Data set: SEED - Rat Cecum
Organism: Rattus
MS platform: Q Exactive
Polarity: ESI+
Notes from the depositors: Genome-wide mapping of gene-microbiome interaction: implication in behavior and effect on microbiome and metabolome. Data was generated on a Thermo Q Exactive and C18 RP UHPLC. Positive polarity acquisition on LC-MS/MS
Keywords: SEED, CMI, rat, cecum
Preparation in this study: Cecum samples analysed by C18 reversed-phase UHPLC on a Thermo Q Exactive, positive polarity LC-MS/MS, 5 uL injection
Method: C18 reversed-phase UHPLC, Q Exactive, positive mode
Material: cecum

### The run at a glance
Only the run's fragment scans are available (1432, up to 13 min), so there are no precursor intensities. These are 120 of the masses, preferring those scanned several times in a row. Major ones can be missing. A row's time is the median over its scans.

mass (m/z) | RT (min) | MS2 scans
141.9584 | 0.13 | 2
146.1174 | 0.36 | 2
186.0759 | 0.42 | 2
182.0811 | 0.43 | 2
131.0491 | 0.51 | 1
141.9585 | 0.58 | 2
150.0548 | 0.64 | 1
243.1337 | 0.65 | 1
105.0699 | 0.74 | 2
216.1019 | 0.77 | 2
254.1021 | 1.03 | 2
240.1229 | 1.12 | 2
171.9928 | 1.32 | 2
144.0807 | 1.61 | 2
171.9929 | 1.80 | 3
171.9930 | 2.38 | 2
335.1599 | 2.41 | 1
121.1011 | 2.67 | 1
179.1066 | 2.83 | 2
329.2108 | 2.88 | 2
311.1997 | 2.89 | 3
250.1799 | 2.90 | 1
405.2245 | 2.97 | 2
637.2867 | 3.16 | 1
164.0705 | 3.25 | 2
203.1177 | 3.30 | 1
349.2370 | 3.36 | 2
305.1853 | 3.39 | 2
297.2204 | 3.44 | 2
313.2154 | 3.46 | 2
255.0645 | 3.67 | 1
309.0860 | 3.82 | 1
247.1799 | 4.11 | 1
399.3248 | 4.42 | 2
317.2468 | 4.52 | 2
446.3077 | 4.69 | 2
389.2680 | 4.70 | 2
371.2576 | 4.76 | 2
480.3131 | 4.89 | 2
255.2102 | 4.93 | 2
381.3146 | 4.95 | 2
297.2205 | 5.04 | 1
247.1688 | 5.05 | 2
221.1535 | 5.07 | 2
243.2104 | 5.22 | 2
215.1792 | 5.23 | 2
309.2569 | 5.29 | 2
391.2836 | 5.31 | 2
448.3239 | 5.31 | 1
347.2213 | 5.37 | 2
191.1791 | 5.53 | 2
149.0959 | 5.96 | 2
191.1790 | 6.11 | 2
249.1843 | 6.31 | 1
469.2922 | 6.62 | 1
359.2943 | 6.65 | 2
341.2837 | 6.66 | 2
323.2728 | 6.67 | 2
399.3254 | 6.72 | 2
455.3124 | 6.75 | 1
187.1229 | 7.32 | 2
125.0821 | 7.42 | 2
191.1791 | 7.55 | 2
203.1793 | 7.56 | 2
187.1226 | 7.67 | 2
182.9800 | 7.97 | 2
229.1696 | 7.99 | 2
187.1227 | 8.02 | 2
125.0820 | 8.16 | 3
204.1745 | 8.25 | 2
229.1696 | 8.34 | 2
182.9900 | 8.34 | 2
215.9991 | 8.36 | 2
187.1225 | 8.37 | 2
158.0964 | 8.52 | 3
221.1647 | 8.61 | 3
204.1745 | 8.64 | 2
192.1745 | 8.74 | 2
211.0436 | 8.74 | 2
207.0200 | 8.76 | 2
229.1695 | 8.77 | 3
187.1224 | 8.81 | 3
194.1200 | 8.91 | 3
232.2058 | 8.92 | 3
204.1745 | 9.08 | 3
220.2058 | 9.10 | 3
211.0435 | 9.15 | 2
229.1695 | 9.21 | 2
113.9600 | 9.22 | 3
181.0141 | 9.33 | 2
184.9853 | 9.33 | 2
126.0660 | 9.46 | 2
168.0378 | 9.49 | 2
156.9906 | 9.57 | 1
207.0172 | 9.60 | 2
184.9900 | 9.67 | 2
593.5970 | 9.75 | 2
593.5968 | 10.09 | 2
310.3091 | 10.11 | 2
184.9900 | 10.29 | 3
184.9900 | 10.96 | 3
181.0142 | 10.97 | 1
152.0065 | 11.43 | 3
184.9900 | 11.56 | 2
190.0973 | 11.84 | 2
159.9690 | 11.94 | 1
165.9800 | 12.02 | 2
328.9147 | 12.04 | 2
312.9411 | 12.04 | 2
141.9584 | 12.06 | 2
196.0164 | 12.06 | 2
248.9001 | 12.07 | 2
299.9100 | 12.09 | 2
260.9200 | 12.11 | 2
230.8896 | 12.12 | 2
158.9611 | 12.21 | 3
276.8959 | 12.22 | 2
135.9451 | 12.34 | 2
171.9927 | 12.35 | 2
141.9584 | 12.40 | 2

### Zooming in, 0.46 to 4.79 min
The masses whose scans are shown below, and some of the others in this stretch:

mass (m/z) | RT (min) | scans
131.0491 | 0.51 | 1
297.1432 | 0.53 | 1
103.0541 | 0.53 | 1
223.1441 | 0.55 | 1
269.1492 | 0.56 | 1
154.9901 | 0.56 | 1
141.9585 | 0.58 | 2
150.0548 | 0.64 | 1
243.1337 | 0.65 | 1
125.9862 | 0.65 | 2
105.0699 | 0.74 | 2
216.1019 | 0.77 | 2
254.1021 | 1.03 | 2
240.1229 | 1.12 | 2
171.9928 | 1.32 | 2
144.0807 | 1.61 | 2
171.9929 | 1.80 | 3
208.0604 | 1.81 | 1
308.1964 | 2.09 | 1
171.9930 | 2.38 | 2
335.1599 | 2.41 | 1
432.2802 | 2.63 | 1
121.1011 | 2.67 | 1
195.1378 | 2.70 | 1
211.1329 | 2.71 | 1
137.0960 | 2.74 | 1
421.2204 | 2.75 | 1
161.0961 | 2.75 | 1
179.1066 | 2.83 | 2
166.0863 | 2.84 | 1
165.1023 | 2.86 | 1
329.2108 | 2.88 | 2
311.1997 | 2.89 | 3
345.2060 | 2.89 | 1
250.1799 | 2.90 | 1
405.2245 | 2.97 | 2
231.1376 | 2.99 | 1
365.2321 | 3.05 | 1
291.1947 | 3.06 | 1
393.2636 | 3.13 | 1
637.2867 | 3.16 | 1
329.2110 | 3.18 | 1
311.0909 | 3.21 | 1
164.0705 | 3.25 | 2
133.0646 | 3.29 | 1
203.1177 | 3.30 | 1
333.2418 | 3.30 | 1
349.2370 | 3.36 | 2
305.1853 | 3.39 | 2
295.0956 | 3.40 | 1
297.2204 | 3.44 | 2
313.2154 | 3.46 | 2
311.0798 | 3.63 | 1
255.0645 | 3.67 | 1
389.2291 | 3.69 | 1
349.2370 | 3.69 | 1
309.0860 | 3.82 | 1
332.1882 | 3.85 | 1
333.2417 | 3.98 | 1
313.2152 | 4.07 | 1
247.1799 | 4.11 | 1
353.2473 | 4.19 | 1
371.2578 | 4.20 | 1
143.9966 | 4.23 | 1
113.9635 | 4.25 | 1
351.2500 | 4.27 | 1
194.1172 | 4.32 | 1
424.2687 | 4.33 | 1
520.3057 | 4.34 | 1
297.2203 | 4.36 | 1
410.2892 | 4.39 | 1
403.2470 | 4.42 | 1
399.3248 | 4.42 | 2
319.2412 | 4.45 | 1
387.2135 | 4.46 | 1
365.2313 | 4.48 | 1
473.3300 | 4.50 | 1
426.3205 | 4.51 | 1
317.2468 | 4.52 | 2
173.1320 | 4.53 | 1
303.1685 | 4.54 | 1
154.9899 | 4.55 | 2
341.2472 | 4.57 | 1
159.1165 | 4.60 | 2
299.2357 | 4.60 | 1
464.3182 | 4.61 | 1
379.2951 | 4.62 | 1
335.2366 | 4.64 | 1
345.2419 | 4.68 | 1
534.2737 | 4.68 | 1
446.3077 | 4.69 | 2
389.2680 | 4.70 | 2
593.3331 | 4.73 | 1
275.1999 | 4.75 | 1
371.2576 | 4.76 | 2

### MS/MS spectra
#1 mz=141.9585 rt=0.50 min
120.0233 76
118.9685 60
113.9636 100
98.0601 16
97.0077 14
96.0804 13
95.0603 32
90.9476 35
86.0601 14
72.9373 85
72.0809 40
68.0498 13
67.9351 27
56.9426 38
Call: Reads as inorganic or metal-containing ion.

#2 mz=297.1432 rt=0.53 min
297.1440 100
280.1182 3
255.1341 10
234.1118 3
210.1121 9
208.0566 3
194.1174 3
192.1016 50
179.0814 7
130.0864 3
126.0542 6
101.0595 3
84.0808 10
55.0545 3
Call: C14H21N2O5+; most likely C14H20N2O5 as [M+H]+. No structure assigned. Class: Carboxylic acids and derivatives. This scan alone may not settle the call.
Annotated peaks:
  297.1440 C14H21N2O5+ precursor
  280.1182 C14H18NO5+ loss of NH3
  255.1341 C12H19N2O4+ loss of C2H2O
  234.1118 C13H16NO3+ loss of CH5NO2
  210.1121 C11H16NO3+ loss of C3H5NO2
  194.1174 C11H16NO2+ loss of C3H5NO3
  192.1016 C11H14NO2+ loss of C3H7NO3
  179.0814 C9H11N2O2+ loss of C5H10O3
  130.0864 C6H12NO2+ loss of C8H9NO3
  126.0542 C6H8NO2+ loss of C8H13NO3
  101.0595 C5H9O2+ loss of C9H12N2O3
  84.0808 C5H10N+
  55.0545 C4H7+
Structure candidates for C14H20N2O5 [M+H]+, most likely first:
  CC(=O)NC(CCCCn1cc(O)c(=O)cc1C)C(=O)O (in silico) (7%)
  CC(=O)NC(CCCCn1ccc(=O)c(O)c1C)C(=O)O (in silico) (5%)
  CC(=O)NC(CCCCNCC(=O)c1ccco1)C(=O)O (in silico) (4%)
  not listed (84%)

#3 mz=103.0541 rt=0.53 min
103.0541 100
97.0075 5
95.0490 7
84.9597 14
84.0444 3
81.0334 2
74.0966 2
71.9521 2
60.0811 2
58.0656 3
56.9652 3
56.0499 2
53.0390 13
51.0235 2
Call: Ion formula C8H7+; adduct and structure open. This scan alone may not settle the call.

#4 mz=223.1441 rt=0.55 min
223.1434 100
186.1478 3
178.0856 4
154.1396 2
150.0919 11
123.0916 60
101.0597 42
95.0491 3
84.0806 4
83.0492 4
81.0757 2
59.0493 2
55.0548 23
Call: Best ion formula, uncertain: C12H19N2O2+.
Annotated peaks:
  223.1434 C12H19N2O2+ precursor
  178.0856 C10H12NO2+ loss of C2H7N
  150.0919 C9H12NO+ loss of C3H7NO
  123.0916 C7H11N2+ loss of C5H8O2
  101.0597 C5H9O2+ loss of C7H10N2
  95.0491 C6H7O+ loss of C6H12N2O
  84.0806 C5H10N+ loss of C7H9NO2
  83.0492 C5H7O+ loss of C7H12N2O
  55.0548 C4H7+ loss of C8H12N2O2

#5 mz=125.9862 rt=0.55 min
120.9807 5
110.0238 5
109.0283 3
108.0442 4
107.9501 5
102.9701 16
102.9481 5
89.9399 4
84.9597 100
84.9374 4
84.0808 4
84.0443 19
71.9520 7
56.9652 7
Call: Probably not a sample metabolite as such: calcium adduct ion, CaC3H4NO2+.

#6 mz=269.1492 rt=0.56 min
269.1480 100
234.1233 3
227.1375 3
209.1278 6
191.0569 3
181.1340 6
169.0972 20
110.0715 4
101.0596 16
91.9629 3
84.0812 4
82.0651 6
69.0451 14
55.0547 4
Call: Best ion formula, uncertain: C13H21N2O4+. Another ion of the same compound would help confirm this.
Annotated peaks:
  269.1480 C13H21N2O4+ precursor
  209.1278 C11H17N2O2+ loss of C2H4O2
  191.0569 C10H9NO3+•
  181.1340 C10H17N2O+ loss of C3H4O3
  169.0972 C8H13N2O2+ loss of C5H8O2
  101.0596 C5H9O2+ loss of C8H12N2O2
  84.0812 C5H10N+ loss of C8H11NO4
  82.0651 C5H8N+ loss of C8H13NO4
  69.0451 C3H5N2+
  55.0547 C4H7+

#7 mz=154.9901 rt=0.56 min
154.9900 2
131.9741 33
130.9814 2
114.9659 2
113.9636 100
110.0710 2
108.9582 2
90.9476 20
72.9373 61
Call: Reads as inorganic or metal-containing ion.

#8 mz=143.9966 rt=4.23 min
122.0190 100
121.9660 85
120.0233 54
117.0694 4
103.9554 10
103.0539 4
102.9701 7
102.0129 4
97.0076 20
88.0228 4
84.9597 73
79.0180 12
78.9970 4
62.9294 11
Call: Reads as inorganic or metal-containing ion. This scan alone may not settle the call.

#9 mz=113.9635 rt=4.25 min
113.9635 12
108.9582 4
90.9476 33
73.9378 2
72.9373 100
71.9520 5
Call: Reads as inorganic or metal-containing ion.

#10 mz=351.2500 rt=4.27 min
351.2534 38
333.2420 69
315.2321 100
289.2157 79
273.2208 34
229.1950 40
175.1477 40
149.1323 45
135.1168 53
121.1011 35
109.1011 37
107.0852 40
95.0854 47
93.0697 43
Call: Best ion formula, uncertain: C21H35O4+.
Annotated peaks:
  351.2534 C21H35O4+ precursor
  333.2420 C21H33O3+ loss of H2O
  315.2321 C21H31O2+ loss of 2 H2O
  289.2157 C19H29O2+ loss of C2H6O2
  273.2208 C19H29O+ loss of C2H6O3
  229.1950 C17H25+ loss of C4H10O4
  175.1477 C13H19+ loss of C8H16O4
  149.1323 C11H17+
  135.1168 C10H15+
  121.1011 C9H13+
  109.1011 C8H13+
  107.0852 C8H11+
  95.0854 C7H11+
  93.0697 C7H9+

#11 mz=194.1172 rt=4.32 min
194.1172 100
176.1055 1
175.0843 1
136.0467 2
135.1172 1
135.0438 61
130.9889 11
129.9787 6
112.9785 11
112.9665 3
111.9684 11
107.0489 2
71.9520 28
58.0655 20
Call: C11H16NO2+; most likely C11H16NO2 as [M]+. No structure assigned.
Annotated peaks:
  194.1172 C11H16NO2+ precursor
  135.0438 C8H7O2+ loss of C3H9N
  58.0655 C3H8N+ loss of C8H8O2
Structure candidates for C11H16NO2 [M]+, most likely first:
  (4-carboxyphenyl)methyl-trimethylazanium, C[N+](C)(C)Cc1ccc(C(=O)O)cc1 (48%)
  (3-carboxyphenyl)methyl-trimethylazanium, C[N+](C)(C)Cc1cccc(C(=O)O)c1 (3%)
  not listed (49%)

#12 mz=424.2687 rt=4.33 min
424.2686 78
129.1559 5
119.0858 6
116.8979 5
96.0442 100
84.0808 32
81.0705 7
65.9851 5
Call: Best ion formula, uncertain: C23H38NO6+.
Annotated peaks:
  424.2686 C23H38NO6+ precursor
  119.0858 C9H11+
  96.0442 C5H6NO+
  84.0808 C5H10N+
  81.0705 C6H9+

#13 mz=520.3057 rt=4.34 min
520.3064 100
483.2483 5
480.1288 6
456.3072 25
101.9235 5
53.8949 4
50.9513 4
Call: Best ion formula, uncertain: C27H47NNaO5S+. This scan alone may not settle the call.
Annotated peaks:
  520.3064 C27H47NNaO5S+ precursor
  456.3072 C26H43NNaO4+ loss of CH4OS

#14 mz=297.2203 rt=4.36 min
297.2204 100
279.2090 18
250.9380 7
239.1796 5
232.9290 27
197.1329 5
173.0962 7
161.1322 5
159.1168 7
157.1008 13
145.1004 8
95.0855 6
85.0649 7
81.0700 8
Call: Best ion formula, uncertain: C21H29O+.
Annotated peaks:
  297.2204 C21H29O+ precursor
  239.1796 C18H23+ loss of C3H6O
  197.1329 C15H17+ loss of C6H12O
  173.0962 C12H13O+ loss of C9H16
  161.1322 C12H17+ loss of C9H12O
  159.1168 C12H15+ loss of C9H14O
  157.1008 C12H13+ loss of C9H16O
  145.1004 C11H13+ loss of C10H16O
  95.0855 C7H11+
  85.0649 C5H9O+
  81.0700 C6H9+
Structure candidates, most likely first:
  16-Dehydropregnenolone, CC(=O)C1=CCC2C3CC=C4CC(O)CCC4(C)C3CCC12C as [M+H-H2O]+ (21%)
  CC(=O)C1=CCC2C3=CC=C4CCCCC4(C)C3CCC12C as [M+H]+ (7%)
  CC(=O)C1=CCC2C3CCC4=CCCCC4(C)C3=CCC12C as [M+H]+ (7%)
  C=C1C=C(C)C2(C)C(=C1)CCC1C3CCC(=O)C3(C)CCC12 as [M+H]+ (3%)
  not listed (62%)

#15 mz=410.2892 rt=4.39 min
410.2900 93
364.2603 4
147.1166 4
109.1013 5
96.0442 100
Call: Best ion formula, uncertain: C23H40NO5+.
Annotated peaks:
  410.2900 C23H40NO5+ precursor
  147.1166 C11H15+
  109.1013 C8H13+
  96.0442 C5H6NO+

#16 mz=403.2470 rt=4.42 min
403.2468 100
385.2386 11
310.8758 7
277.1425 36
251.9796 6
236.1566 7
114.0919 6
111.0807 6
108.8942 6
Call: Best ion formula, uncertain: C24H35O5+.
Annotated peaks:
  403.2468 C24H35O5+ precursor
  277.1425 C16H21O4+ loss of C8H14O
  236.1566 C18H20+•
  111.0807 C7H11O+

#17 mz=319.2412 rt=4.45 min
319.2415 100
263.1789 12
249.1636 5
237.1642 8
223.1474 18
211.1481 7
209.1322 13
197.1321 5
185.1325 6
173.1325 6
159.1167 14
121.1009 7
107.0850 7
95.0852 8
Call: Best ion formula, uncertain: C24H31+.
Annotated peaks:
  319.2415 C24H31+ precursor
  263.1789 C20H23+ loss of C4H8
  249.1636 C19H21+ loss of C5H10
  237.1642 C18H21+ loss of C6H10
  223.1474 C17H19+ loss of C7H12
  211.1481 C16H19+ loss of C8H12
  209.1322 C16H17+ loss of C8H14
  197.1321 C15H17+ loss of C9H14
  185.1325 C14H17+ loss of C10H14
  173.1325 C13H17+ loss of C11H14
  159.1167 C12H15+ loss of C12H16
  121.1009 C9H13+ loss of C15H18
  107.0850 C8H11+
  95.0852 C7H11+

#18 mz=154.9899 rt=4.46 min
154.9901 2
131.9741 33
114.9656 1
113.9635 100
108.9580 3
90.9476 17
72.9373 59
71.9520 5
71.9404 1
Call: Reads as inorganic or metal-containing ion.

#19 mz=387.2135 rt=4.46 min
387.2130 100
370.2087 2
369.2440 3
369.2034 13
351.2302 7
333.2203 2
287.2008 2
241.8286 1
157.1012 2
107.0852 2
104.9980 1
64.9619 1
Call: C21H32NaO5+; most likely C21H32O5 as [M+Na]+. No structure assigned.
Annotated peaks:
  387.2130 C21H32NaO5+ precursor
  369.2034 C21H30NaO4+ loss of H2O
  287.2008 C19H27O2+ loss of C2H5NaO3
  157.1012 C12H13+
  107.0852 C8H11+
Structure candidates for C21H32O5 [M+Na]+, most likely first:
  5beta-dihydrocortisol, CC12CCC(=O)CC1CCC1C2C(O)CC2(C)C1CCC2(O)C(=O)CO (14%)
  CCOCC(C)(C)C(O)C=CC1C=CC(=O)C1CC=CCCCC(=O)O (4%)
  not listed (82%)

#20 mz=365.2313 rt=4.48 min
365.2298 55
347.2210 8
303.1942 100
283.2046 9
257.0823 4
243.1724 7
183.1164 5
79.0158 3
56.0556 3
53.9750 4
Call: Elutes with scan 19, and the two masses fit one molecule, C21H32O5, as [M+Na]+ there and [M+H]+ here. The ion is then C21H33O5+.
Annotated peaks:
  365.2298 C21H33O5+ precursor
  347.2210 C21H31O4+ loss of H2O
  303.1942 C19H27O3+ loss of C2H6O2
  283.2046 C20H27O+
  183.1164 C14H15+
Structure candidates for C21H32O5 [M+H]+, most likely first:
  CC(O)C1CCC2(O)C3=CC(=O)C4CC(O)C(O)CC4(C)C3CCC12C (27%)
  CC1(CCC2(C)C3=CCCC(C)(C=O)C3CCC23OCCO3)OCCO1 (6%)
  CC1(C2CCC3(C)C(CCC34OCCO4)C2CO)CC2CCC1C(=O)O2 (3%)
  not listed (64%)

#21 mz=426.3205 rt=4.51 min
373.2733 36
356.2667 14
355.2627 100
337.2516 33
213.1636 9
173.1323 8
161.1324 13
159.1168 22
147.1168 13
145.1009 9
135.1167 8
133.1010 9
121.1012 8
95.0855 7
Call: Likely Muricholic acid, CC(CCC(=O)O)C1CCC2C3C(O)C(O)C4CC(O)CCC4(C)C3CCC12C (C24H40O5, [M+NH4]+). Class: Steroids and steroid derivatives.
Annotated peaks:
  373.2733 C24H37O3+ loss of 2 H2O + NH3
  355.2627 C24H35O2+
  337.2516 C24H33O+
  213.1636 C16H21+
  173.1323 C13H17+
  161.1324 C12H17+
  159.1168 C12H15+
  147.1168 C11H15+
  145.1009 C11H13+
  135.1167 C10H15+
  133.1010 C10H13+
  121.1012 C9H13+
  95.0855 C7H11+
Structure candidates for C24H40O5 [M+NH4]+, most likely first:
  Muricholic acid, CC(CCC(=O)O)C1CCC2C3C(O)C(O)C4CC(O)CCC4(C)C3CCC12C (73%)
  CC(CCC(=O)O)C1CCC2C3C(O)CC4CC(O)CCC4(C)C3C(O)CC12C (5%)
  not listed (22%)

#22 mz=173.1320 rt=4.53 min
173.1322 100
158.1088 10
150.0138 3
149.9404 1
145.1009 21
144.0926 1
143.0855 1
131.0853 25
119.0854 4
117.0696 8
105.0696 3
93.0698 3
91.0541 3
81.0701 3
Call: Ion formula C13H17+; adduct and structure open.
Annotated peaks:
  173.1322 C13H17+ precursor
  158.1088 C12H14+•
  145.1009 C11H13+ loss of C2H4
  143.0855 C11H11+ loss of C2H6
  131.0853 C10H11+ loss of C3H6
  119.0854 C9H11+ loss of C4H6
  117.0696 C9H9+ loss of C4H8
  105.0696 C8H9+ loss of C5H8
  93.0698 C7H9+ loss of C6H8
  91.0541 C7H7+ loss of C6H10
  81.0701 C6H9+ loss of C7H8

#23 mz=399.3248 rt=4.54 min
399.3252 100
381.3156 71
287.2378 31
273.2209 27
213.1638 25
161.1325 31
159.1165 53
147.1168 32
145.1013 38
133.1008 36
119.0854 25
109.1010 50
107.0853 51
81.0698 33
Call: Ion formula C27H43O2+; adduct and structure open. Class: Steroids and steroid derivatives.
Annotated peaks:
  399.3252 C27H43O2+ precursor
  381.3156 C27H41O+ loss of H2O
  273.2209 C19H29O+ loss of C8H14O
  213.1638 C16H21+ loss of C11H22O2
  161.1325 C12H17+
  159.1165 C12H15+
  147.1168 C11H15+
  145.1013 C11H13+
  133.1008 C10H13+
  119.0854 C9H11+
  109.1010 C8H13+
  107.0853 C8H11+
  81.0698 C6H9+

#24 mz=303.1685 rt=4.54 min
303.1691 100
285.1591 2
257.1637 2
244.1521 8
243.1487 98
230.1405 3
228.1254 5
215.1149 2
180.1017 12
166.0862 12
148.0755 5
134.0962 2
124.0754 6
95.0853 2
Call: Tentatively CCC1=C(C)C(=O)NC1=Cc1[nH]c(C)c(CCC(=O)O)c1C or a related isomer (C17H22N2O3, [M+H]+). Class: Tetrapyrroles and derivatives.
Annotated peaks:
  303.1691 C17H23N2O3+ precursor
  243.1487 C15H19N2O+ loss of C2H4O2
  180.1017 C10H14NO2+ loss of C7H9NO
  166.0862 C9H12NO2+ loss of C8H11NO
  148.0755 C9H10NO+ loss of C8H13NO2
  124.0754 C7H10NO+ loss of C10H13NO2
Structure candidates for C17H22N2O3 [M+H]+, most likely first:
  CCC1=C(C)C(=O)NC1=Cc1[nH]c(C)c(CCC(=O)O)c1C (29%)
  CCC1=C(CC)C(=Cc2[nH]cc(CCC(=O)O)c2C)NC1=O (5%)
  CCC1=C(C)C(=O)NC1=Cc1cc(C)c(CCCC(=O)O)[nH]1 (4%)
  not listed (62%)

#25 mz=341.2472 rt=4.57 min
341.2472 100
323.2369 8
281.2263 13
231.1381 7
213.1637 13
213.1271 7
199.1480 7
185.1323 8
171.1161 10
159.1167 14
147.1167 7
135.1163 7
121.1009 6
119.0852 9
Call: C23H33O2+; most likely C23H36O4 as [M+H-2H2O]+. No structure assigned. Class: Steroids and steroid derivatives.
Annotated peaks:
  341.2472 C23H33O2+ precursor
  323.2369 C23H31O+ loss of H2O
  281.2263 C21H29+ loss of C2H4O2
  231.1381 C15H19O2+ loss of C8H14
  213.1637 C16H21+ loss of C7H12O2
  213.1271 C15H17O+ loss of C8H16O
  199.1480 C15H19+ loss of C8H14O2
  185.1323 C14H17+ loss of C9H16O2
  171.1161 C13H15+ loss of C10H18O2
  159.1167 C12H15+ loss of C11H18O2
  147.1167 C11H15+ loss of C12H18O2
  135.1163 C10H15+
  121.1009 C9H13+
  119.0852 C9H11+
Structure candidates for C23H36O4 [M+H-2H2O]+, most likely first:
  CC(CC(=O)O)C1CCC2C3C=CC4CC(O)CCC4(C)C3CC(O)C12C (8%)
  CC(CC(=O)O)C1C=CC2C3C(O)CC4CC(O)CCC4(C)C3CCC12C (in silico) (3%)
  not listed (89%)

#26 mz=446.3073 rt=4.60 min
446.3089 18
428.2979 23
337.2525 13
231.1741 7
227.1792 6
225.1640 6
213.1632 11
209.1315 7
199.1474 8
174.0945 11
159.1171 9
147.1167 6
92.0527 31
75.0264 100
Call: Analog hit: Met-bMCA | CSCCC(NC(=O)CCC(C)C1CCC2C3C(O)C(O)C4CC(O)CCC4(C)C3CCC12C)C(=O)O | [M+H-2H2O]+ | delta -58.0055 | -C2H2O2. Ion formula C27H44NO2S+. The formula is firmer than the structure.
Annotated peaks:
  446.3089 C27H44NO2S+ precursor
  428.2979 C27H42NOS+ loss of H2O
  337.2525 C24H33O+
  227.1792 C17H23+
  225.1640 C17H21+
  213.1632 C16H21+
  209.1315 C16H17+
  199.1474 C15H19+
  174.0945 C8H16NOS+
  159.1171 C12H15+
  147.1167 C11H15+
  92.0527 C3H10NS+
  75.0264 C3H7S+

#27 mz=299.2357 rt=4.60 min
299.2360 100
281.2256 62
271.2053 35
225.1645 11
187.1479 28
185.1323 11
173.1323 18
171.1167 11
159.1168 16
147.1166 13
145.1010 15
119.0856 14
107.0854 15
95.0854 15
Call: Ion formula C21H31O+; adduct and structure open. Class: Steroids and steroid derivatives.
Annotated peaks:
  299.2360 C21H31O+ precursor
  281.2256 C21H29+ loss of H2O
  271.2053 C19H27O+ loss of C2H4
  225.1645 C17H21+ loss of C4H10O
  187.1479 C14H19+ loss of C7H12O
  185.1323 C14H17+ loss of C7H14O
  173.1323 C13H17+ loss of C8H14O
  171.1167 C13H15+ loss of C8H16O
  159.1168 C12H15+ loss of C9H16O
  147.1166 C11H15+ loss of C10H16O
  145.1010 C11H13+ loss of C10H18O
  119.0856 C9H11+ loss of C12H20O
  107.0854 C8H11+ loss of C13H20O
  95.0854 C7H11+

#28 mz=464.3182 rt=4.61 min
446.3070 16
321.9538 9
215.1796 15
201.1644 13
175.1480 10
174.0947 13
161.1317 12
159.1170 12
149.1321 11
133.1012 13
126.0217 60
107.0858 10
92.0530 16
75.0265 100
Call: Best ion formula, uncertain: C27H46NO3S+.
Annotated peaks:
  446.3070 C27H44NO2S+ loss of H2O
  215.1796 C16H23+
  201.1644 C15H21+
  175.1480 C13H19+
  174.0947 C8H16NOS+
  161.1317 C12H17+
  159.1170 C12H15+
  149.1321 C11H17+
  133.1012 C10H13+
  126.0217 C2H8NO3S+
  107.0858 C8H11+
  92.0530 C3H10NS+
  75.0265 C3H7S+
Structure candidates, most likely first:
  CSCCNC(=O)CCC(C)C1CCC2C3C(O)CC4CC(=O)CCC4(C)C3CCC12C as [M+H]+ (in silico) (11%)
  CSCCNC(=O)CCC(C)C1CCC2C3C(O)C(O)C4CC(O)CCC4(C)C3CCC12C as [M+H-H2O]+ (4%)
  not listed (85%)

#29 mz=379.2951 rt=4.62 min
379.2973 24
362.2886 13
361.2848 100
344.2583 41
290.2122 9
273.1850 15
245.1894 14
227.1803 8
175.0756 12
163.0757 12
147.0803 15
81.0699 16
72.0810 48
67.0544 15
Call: C22H39N2O3+; most likely C22H38N2O3 as [M+H]+. No structure assigned.
Annotated peaks:
  379.2973 C22H39N2O3+ precursor
  361.2848 C22H37N2O2+ loss of H2O
  344.2583 C22H34NO2+ loss of H2O + NH3
  290.2122 C18H28NO2+ loss of C4H11NO
  245.1894 C17H25O+ loss of C5H14N2O2
  175.0756 C11H11O2+
  163.0757 C10H11O2+
  147.0803 C10H11O+
  81.0699 C6H9+
  72.0810 C4H10N+
  67.0544 C5H7+

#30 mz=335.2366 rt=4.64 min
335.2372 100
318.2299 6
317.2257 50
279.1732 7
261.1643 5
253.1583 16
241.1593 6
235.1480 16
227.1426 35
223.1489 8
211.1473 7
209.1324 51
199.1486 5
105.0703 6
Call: Best ion formula, uncertain: C24H31O+. Possibly formed in the source.
Annotated peaks:
  335.2372 C24H31O+ precursor
  317.2257 C24H29+ loss of H2O
  279.1732 C20H23O+ loss of C4H8
  261.1643 C20H21+ loss of C4H10O
  253.1583 C18H21O+ loss of C6H10
  241.1593 C17H21O+ loss of C7H10
  235.1480 C18H19+ loss of C6H12O
  227.1426 C16H19O+ loss of C8H12
  223.1489 C17H19+ loss of C7H12O
  211.1473 C16H19+ loss of C8H12O
  209.1324 C16H17+ loss of C8H14O
  199.1486 C15H19+ loss of C9H12O
  105.0703 C8H9+

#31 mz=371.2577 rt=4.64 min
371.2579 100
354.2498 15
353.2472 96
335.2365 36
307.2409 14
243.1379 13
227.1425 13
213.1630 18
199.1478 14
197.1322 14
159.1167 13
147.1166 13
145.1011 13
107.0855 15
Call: Ion formula C24H35O3+; adduct and structure open. Class: Steroids and steroid derivatives.
Annotated peaks:
  371.2579 C24H35O3+ precursor
  353.2472 C24H33O2+ loss of H2O
  335.2365 C24H31O+ loss of 2 H2O
  307.2409 C23H31+ loss of CH2O2 + H2O
  243.1379 C16H19O2+ loss of C8H16O
  227.1425 C16H19O+ loss of C8H16O2
  213.1630 C16H21+ loss of C8H14O3
  199.1478 C15H19+ loss of C9H16O3
  197.1322 C15H17+ loss of C9H18O3
  159.1167 C12H15+
  147.1166 C11H15+
  145.1011 C11H13+
  107.0855 C8H11+

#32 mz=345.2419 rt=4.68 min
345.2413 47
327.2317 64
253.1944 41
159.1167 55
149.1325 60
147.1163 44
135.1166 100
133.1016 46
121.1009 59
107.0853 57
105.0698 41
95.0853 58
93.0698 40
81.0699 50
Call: Ion formula C22H33O3+; adduct and structure open.
Annotated peaks:
  345.2413 C22H33O3+ precursor
  327.2317 C22H31O2+ loss of H2O
  253.1944 C19H25+ loss of C3H8O3
  159.1167 C12H15+ loss of C10H18O3
  149.1325 C11H17+ loss of C11H16O3
  147.1163 C11H15+ loss of C11H18O3
  135.1166 C10H15+
  133.1016 C10H13+
  121.1009 C9H13+
  107.0853 C8H11+
  105.0698 C8H9+
  95.0853 C7H11+
  93.0698 C7H9+
  81.0699 C6H9+
Structure candidates, most likely first:
  Dinorhyocholic acid, CC(C(=O)O)C1CCC2C3C(O)C(O)C4CC(O)CCC4(C)C3CCC12C as [M+H-2H2O]+ (17%)
  CC1C(=O)OC2CC3C4CCC5CC6OC6CC5(C)C4CCC3(C)C21 as [M+H]+ (9%)
  CC1C(=O)OC2CC3C4CCC5CC(O)C(O)CC5(C)C4CCC3(C)C21 as [M+H-H2O]+ (7%)
  CC(C(=O)O)C1CCC2C3CC(=O)C45CC4CCC5(C)C3CCC12C as [M+H]+ (4%)
  CC1C(=O)OC2CC3C4CCC5CC(=O)CCC5(C)C4CCC3(C)C21 as [M+H]+ (4%)
  not listed (59%)

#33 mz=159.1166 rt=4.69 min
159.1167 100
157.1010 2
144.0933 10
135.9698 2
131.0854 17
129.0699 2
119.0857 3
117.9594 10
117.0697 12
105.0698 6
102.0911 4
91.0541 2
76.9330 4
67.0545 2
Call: Ion formula C12H15+; adduct and structure open.
Annotated peaks:
  159.1167 C12H15+ precursor
  144.0933 C11H12+•
  131.0854 C10H11+ loss of C2H4
  129.0699 C10H9+ loss of C2H6
  119.0857 C9H11+ loss of C3H4
  117.0697 C9H9+ loss of C3H6
  105.0698 C8H9+ loss of C4H6
  91.0541 C7H7+ loss of C5H8
  67.0545 C5H7+ loss of C7H8

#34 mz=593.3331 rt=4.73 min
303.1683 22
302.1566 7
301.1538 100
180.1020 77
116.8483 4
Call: Ion formula C33H45N4O6+; adduct and structure open. Class: Tetrapyrroles and derivatives.
Annotated peaks:
  301.1538 C17H21N2O3+
  180.1020 C10H14NO2+

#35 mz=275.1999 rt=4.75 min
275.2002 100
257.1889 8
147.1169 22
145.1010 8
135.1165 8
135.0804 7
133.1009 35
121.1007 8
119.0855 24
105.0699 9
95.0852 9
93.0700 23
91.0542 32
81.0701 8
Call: Ion formula C18H27O2+; adduct and structure open. Class: Fatty Acyls.
Annotated peaks:
  275.2002 C18H27O2+ precursor
  257.1889 C18H25O+ loss of H2O
  147.1169 C11H15+ loss of C7H12O2
  145.1010 C11H13+ loss of C7H14O2
  135.1165 C10H15+ loss of C8H12O2
  135.0804 C9H11O+ loss of C9H16O
  133.1009 C10H13+ loss of C8H14O2
  121.1007 C9H13+ loss of C9H14O2
  119.0855 C9H11+ loss of C9H16O2
  105.0699 C8H9+ loss of C10H18O2
  95.0852 C7H11+ loss of C11H16O2
  93.0700 C7H9+ loss of C11H18O2
  91.0542 C7H7+ loss of C11H20O2
  81.0701 C6H9+ loss of C12H18O2

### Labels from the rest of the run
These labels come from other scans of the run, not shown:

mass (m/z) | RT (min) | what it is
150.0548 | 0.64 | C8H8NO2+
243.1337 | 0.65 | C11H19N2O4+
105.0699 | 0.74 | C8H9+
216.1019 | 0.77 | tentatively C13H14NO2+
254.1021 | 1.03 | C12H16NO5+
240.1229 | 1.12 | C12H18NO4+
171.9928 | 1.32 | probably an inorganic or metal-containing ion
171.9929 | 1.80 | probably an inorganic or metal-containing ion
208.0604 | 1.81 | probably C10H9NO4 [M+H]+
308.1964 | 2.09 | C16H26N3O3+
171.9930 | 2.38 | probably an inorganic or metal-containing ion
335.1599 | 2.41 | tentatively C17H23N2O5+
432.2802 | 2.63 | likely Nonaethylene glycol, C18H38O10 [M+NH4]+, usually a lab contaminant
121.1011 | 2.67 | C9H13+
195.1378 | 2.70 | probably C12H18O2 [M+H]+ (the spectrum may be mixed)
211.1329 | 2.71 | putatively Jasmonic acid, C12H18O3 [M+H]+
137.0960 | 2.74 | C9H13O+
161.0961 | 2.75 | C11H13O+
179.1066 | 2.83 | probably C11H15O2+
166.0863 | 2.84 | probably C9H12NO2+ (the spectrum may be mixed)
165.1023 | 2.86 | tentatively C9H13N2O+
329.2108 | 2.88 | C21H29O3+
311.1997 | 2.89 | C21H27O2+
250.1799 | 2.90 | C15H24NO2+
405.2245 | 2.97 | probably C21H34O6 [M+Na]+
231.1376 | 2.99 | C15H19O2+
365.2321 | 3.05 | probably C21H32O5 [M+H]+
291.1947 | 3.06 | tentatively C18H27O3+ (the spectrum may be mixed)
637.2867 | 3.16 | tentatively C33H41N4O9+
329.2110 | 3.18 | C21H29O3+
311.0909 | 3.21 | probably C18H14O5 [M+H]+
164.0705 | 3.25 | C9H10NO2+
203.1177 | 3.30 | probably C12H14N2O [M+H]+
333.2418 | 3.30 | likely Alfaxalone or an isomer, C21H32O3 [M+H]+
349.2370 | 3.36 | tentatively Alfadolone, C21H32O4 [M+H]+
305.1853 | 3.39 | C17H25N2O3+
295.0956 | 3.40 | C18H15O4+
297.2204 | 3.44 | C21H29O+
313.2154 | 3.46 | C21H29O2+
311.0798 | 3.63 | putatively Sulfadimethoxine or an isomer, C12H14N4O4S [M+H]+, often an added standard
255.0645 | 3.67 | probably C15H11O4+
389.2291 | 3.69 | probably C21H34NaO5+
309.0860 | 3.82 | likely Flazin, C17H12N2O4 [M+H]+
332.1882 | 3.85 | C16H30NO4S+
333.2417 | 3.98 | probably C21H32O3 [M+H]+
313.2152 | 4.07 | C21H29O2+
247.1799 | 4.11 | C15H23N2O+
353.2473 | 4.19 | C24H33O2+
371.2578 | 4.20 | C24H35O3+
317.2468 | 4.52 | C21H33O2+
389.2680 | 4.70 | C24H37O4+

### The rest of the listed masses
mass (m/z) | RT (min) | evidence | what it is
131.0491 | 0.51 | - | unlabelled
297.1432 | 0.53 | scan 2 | probably C14H20N2O5 [M+H]+
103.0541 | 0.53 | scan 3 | probably C8H7+
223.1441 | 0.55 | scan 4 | tentatively C12H19N2O2+
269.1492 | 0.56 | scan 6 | tentatively C13H21N2O4+
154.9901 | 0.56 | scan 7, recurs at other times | probably an inorganic or metal-containing ion (perhaps background, or a peak's tail)
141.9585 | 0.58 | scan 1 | probably an inorganic or metal-containing ion
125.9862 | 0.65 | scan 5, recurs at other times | probably a calcium adduct ion (perhaps background, or a peak's tail)
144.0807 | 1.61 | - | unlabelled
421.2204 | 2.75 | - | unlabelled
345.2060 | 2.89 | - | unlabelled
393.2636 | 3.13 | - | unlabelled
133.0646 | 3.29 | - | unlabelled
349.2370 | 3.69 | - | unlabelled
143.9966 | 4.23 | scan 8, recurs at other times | probably an inorganic or metal-containing ion (perhaps background, or a peak's tail)
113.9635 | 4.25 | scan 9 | probably an inorganic or metal-containing ion
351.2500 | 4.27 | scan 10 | tentatively C21H35O4+
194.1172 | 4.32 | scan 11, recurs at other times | probably C11H16NO2 [M]+ (perhaps background, or a peak's tail)
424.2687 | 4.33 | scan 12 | tentatively C23H38NO6+
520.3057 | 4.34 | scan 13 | tentatively C27H47NNaO5S+
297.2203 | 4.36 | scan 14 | tentatively C21H29O+
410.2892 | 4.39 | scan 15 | tentatively C23H40NO5+
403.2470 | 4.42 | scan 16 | tentatively C24H35O5+
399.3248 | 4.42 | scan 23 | C27H43O2+
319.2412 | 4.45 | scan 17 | tentatively C24H31+
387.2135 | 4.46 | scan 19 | probably C21H32O5 [M+Na]+
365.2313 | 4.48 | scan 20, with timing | probably [M+H]+ of the molecule that gives 387.2135 (C21H32O5)
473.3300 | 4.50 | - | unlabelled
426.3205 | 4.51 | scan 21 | likely Muricholic acid, C24H40O5 [M+NH4]+
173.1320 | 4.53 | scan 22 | C13H17+
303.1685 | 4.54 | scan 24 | tentatively CCC1=C(C)C(=O)NC1=Cc1[nH]c(C)c(CCC(=O)O)c1C or an isomer, C17H22N2O3 [M+H]+
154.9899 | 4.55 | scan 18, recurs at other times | probably an inorganic or metal-containing ion (perhaps background, or a peak's tail)
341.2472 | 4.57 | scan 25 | probably C23H36O4 [M+H-2H2O]+
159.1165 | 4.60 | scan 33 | C12H15+
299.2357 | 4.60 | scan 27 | C21H31O+
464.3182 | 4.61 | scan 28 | tentatively C27H46NO3S+
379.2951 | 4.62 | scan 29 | probably C22H38N2O3 [M+H]+
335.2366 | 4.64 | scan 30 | tentatively C24H31O+
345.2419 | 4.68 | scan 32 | C22H33O3+
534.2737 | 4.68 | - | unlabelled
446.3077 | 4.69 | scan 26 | C27H44NO2S+
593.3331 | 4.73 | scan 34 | C33H45N4O6+
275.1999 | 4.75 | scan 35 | C18H27O2+
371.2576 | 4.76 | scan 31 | C24H35O3+

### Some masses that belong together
- At 4.46 min, 2 masses probably come from one molecule, C21H32O5: 387.2135 [M+Na]+ and 365.2313 [M+H]+.